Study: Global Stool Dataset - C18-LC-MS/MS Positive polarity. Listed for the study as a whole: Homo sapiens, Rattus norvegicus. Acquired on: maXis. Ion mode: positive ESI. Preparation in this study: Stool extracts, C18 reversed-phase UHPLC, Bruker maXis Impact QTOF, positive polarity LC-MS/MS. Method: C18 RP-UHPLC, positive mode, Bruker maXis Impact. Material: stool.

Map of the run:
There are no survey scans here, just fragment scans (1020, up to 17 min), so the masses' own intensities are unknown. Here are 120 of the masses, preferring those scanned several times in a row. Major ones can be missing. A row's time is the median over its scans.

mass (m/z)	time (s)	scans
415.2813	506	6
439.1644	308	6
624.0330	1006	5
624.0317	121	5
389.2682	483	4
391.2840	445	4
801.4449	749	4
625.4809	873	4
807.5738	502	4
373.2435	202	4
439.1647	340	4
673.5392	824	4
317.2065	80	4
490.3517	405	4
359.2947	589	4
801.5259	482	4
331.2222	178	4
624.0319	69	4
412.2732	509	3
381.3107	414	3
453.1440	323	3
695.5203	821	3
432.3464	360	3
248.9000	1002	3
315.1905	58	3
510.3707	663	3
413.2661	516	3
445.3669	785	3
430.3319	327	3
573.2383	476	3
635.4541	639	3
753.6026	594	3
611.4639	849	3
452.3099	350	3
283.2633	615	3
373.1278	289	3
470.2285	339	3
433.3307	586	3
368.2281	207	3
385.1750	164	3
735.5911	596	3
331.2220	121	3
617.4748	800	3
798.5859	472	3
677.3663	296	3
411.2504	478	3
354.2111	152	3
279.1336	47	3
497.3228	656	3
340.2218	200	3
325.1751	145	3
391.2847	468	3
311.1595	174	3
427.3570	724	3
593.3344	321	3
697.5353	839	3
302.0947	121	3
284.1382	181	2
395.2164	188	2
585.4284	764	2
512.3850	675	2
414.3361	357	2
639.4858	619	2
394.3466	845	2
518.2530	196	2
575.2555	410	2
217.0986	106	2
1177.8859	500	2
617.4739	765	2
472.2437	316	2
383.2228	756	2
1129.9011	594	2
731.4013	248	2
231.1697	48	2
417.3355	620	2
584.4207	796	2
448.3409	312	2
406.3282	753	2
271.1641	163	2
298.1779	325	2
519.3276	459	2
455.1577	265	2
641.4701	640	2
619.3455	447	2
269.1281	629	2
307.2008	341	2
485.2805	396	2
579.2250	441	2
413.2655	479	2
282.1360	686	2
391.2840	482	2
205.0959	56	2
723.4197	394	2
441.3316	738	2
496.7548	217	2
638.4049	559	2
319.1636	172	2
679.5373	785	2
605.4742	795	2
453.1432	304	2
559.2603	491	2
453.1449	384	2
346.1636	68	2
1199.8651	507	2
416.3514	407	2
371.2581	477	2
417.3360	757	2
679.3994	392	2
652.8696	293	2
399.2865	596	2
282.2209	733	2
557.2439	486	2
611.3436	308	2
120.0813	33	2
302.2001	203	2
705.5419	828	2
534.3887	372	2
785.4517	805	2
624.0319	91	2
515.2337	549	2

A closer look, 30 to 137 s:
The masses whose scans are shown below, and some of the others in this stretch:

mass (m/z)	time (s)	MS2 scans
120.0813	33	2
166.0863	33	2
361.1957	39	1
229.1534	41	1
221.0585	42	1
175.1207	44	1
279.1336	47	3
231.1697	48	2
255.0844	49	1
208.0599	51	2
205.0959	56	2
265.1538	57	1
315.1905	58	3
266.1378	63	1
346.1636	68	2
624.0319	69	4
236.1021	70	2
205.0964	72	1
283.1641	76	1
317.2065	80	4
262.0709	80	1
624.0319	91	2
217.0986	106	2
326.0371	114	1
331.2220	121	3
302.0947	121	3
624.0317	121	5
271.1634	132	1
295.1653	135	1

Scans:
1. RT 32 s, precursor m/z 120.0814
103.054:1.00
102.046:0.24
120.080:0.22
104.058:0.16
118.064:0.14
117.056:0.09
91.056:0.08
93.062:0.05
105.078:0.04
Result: Precursor loses NH3 to 103.054. By mass alone: 103.054 C8H7+.

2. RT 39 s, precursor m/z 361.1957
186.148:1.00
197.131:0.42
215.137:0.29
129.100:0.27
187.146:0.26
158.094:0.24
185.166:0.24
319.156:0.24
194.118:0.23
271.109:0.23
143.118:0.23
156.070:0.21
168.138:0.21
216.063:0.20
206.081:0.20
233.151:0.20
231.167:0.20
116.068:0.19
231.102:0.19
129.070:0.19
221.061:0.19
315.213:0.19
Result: Precursor loses C6H10O4 to 215.137. By mass alone: 168.138 C10H18NO+, 143.118 C7H15N2O+, 129.070 C10H9+.

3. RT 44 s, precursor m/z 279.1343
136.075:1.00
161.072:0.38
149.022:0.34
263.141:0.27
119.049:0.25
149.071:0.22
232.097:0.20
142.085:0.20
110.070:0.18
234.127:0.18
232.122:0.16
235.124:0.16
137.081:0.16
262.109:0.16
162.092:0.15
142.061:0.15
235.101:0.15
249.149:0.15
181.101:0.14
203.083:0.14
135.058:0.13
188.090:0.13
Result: Best ion formula, uncertain: C14H19N2O4+. A better scan would help confirm this.

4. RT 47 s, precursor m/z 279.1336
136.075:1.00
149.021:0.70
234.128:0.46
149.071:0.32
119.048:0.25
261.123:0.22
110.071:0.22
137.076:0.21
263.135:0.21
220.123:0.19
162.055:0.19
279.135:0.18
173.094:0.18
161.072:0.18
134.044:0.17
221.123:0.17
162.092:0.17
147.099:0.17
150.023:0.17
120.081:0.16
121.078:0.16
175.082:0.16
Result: Best ion formula, uncertain: C14H19N2O4+. A better scan would help confirm this.

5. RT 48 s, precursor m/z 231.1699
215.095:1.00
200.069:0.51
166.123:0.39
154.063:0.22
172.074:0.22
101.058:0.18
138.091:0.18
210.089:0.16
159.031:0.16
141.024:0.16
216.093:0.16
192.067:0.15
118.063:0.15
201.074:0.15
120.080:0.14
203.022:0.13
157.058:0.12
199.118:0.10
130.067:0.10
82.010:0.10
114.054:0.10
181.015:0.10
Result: Best ion formula, uncertain: C11H23N2O3+. A better scan would help confirm this. Much of the strong signal is not assigned to this ion.

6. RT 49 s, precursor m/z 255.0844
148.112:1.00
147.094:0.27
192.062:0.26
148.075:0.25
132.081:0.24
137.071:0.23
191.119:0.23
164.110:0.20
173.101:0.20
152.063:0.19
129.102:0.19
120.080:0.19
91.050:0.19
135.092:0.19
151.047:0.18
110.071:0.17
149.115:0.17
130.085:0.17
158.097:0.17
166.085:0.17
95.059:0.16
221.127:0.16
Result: By mass alone: 137.071 C7H9N2O+, 135.092 C8H11N2+, 120.080 C8H10N+. Possible markers: 120.080 (phenylalanine immonium).

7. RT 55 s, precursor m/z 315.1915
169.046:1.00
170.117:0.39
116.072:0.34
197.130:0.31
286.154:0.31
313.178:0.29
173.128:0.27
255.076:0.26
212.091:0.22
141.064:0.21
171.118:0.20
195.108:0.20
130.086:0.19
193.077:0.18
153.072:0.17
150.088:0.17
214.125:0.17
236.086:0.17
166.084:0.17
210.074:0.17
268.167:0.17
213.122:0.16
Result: By mass alone: 173.128 C8H17N2O2+, 170.117 C9H16NO2+, 130.086 C6H12NO2+.

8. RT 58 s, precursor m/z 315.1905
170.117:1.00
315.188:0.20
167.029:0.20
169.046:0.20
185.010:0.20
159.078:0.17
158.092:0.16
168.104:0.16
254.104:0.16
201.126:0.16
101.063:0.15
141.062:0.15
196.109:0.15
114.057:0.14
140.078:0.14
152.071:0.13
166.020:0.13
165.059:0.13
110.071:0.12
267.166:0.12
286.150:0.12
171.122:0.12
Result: By mass alone: 170.117 C9H16NO2+, 152.071 C8H10NO2+, 110.071 C5H8N3+.

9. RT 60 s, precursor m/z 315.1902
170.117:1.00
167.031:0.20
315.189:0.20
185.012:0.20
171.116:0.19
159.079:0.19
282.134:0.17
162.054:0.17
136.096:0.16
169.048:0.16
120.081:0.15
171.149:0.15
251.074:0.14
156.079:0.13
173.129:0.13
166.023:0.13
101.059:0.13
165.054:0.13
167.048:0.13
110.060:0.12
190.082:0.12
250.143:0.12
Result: By mass alone: 171.149 C9H19N2O+, 170.117 C9H16NO2+, 136.096 C5H14NO3+, 110.060 C6H8NO+.

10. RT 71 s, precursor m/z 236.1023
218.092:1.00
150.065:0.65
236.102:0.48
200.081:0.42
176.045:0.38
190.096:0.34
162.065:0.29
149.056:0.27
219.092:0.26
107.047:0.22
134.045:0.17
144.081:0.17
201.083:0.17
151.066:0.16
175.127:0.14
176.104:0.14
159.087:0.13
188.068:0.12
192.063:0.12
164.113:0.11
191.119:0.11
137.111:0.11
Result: Best ion formula, uncertain: C11H14N3O3+.

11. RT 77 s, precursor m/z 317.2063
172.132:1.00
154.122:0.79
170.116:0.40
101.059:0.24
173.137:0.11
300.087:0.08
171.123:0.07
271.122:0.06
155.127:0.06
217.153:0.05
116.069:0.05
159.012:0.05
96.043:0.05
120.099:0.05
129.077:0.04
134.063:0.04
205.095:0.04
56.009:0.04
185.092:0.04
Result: Best ion formula, uncertain: C15H29N2O5+. Confidence 0.55. Class: Carboxylic acids and derivatives.
Annotated peaks: 217.153 C10H21N2O3+; 185.092 C8H13N2O3+; 172.132 C9H18NO2+; 154.122 C9H16NO+; 101.059 C5H9O2+

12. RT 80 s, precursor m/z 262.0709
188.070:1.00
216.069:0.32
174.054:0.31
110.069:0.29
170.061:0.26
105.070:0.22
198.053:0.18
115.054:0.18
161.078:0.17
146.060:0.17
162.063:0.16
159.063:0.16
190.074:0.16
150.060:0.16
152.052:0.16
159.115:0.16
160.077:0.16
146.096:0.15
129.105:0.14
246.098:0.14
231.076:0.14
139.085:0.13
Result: Composition C13H12NO5+; not identified further. Much of the strong signal is not assigned to this ion.

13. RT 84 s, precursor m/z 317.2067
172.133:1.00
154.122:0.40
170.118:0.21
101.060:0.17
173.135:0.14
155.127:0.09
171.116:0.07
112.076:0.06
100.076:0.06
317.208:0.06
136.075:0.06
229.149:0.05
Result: Best ion formula, uncertain: C15H29N2O5+. Confidence 0.53.
Annotated peaks: 317.208 C15H29N2O5+ precursor; 172.133 C9H18NO2+; 171.116 C13H15+; 154.122 C9H16NO+; 136.075 C8H10NO+; 112.076 C6H10NO+; 101.060 C5H9O2+; 100.076 C5H10NO+

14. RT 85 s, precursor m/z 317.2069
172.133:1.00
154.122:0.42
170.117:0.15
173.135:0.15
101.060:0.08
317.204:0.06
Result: Ion C15H29N2O5+, likely [M+H]+ of C15H28N2O5; structure open. Confidence 0.89. Class: Carboxylic acids and derivatives.
Annotated peaks: 317.204 C15H29N2O5+ precursor; 172.133 C9H18NO2+; 170.117 C9H16NO2+; 154.122 C9H16NO+; 101.060 C5H9O2+
Chance of each structure for C15H28N2O5 [M+H]+: CC(C)C(NC(=O)C(NCCCCC(=O)O)C(C)C)C(=O)O (in silico): 0.15; none of these: 0.85

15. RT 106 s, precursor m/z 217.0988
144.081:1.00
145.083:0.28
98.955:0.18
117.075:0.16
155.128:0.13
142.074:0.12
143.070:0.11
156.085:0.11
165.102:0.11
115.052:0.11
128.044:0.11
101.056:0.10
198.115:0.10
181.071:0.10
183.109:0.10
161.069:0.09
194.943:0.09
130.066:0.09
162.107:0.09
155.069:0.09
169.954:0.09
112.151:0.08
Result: By mass alone: 155.128 C7H15N4+, 144.081 C10H10N+.

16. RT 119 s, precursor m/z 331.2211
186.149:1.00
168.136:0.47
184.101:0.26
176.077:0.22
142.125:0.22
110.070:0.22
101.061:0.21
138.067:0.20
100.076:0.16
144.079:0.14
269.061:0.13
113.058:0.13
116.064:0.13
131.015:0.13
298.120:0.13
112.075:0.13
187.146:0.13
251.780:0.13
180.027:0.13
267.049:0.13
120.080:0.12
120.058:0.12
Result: By mass alone: 120.080 C8H10N+, 112.075 C6H10NO+, 110.070 C5H8N3+. Possible markers: 110.070 (histidine immonium).

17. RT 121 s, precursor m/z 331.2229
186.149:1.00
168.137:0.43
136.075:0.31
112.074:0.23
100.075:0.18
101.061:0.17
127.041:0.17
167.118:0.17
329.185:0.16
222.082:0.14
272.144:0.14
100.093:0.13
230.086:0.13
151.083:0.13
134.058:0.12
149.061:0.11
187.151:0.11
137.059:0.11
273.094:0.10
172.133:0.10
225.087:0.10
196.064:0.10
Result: By mass alone: 172.133 C9H18NO2+.

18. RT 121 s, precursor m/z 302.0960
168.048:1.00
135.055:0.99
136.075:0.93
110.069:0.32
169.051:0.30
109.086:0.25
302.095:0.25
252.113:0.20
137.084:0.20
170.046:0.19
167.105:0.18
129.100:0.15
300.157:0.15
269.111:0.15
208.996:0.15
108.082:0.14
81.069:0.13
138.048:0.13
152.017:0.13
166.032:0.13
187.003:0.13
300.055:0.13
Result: Best ion formula, uncertain: C15H16N3O2S+. A better scan would help confirm this.

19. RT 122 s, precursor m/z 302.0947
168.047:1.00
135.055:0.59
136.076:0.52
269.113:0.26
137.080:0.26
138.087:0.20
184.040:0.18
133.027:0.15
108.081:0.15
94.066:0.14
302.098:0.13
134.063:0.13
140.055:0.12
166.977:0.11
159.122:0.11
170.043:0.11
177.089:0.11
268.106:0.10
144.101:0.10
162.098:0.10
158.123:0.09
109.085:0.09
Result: Best ion formula, uncertain: C15H16N3O2S+. Confidence 0.58.
Annotated peaks: 302.098 C15H16N3O2S+ precursor; 177.089 C9H11N3O+•; 168.047 C8H10NOS+; 136.076 C8H10NO+; 135.055 C7H7N2O+; 108.081 C7H10N+; 94.066 C6H8N+
Chance of each structure for C15H15N3O2S [M+H]+: Cc1c[nH]c(CSc2nc3ccc(O)cc3[nH]2)c(C)c1=O: 0.39; none of these: 0.61

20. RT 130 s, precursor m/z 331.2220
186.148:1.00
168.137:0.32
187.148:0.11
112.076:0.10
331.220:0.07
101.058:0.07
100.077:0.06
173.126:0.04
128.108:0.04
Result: Candidate ion formulas, none certain: C16H31N2O5+ 0.50. The first would be C16H30N2O5 as [M+H]+. Under C16H31N2O5+: assigned product ions: 187.148 C14H19+, 186.148 C10H20NO2+, 168.137 C10H18NO+, 112.076 C6H10NO+.

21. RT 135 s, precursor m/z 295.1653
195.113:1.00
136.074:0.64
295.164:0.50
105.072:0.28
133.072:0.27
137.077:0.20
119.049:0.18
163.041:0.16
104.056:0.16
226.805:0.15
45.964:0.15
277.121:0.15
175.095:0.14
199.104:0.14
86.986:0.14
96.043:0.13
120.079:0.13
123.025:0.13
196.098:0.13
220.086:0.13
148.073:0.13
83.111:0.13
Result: Composition C15H23N2O4+; not identified further. A better scan would help confirm this.

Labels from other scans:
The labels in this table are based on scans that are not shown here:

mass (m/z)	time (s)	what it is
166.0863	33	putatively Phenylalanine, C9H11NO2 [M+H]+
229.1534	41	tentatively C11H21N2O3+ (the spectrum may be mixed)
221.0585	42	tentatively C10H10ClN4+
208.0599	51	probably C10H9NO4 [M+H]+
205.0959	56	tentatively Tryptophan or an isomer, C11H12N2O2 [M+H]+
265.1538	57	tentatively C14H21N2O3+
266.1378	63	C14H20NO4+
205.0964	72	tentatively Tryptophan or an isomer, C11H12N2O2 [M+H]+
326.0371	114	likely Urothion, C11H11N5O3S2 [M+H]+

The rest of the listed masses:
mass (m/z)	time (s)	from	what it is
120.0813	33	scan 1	no label
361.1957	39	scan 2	no label
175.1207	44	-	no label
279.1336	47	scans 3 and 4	tentatively C14H19N2O4+
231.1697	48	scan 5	tentatively C11H23N2O3+ (the spectrum may be mixed)
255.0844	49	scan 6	no label
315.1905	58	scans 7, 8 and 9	no label
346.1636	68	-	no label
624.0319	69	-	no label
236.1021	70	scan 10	tentatively C11H14N3O3+
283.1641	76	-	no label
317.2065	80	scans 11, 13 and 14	probably C15H28N2O5 [M+H]+
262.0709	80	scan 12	probably C13H12NO5+ (the spectrum may be mixed)
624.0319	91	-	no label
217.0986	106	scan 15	no label
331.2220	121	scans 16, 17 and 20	no label
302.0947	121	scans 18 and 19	tentatively C15H16N3O2S+
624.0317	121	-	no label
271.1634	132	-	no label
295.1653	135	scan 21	probably C15H23N2O4+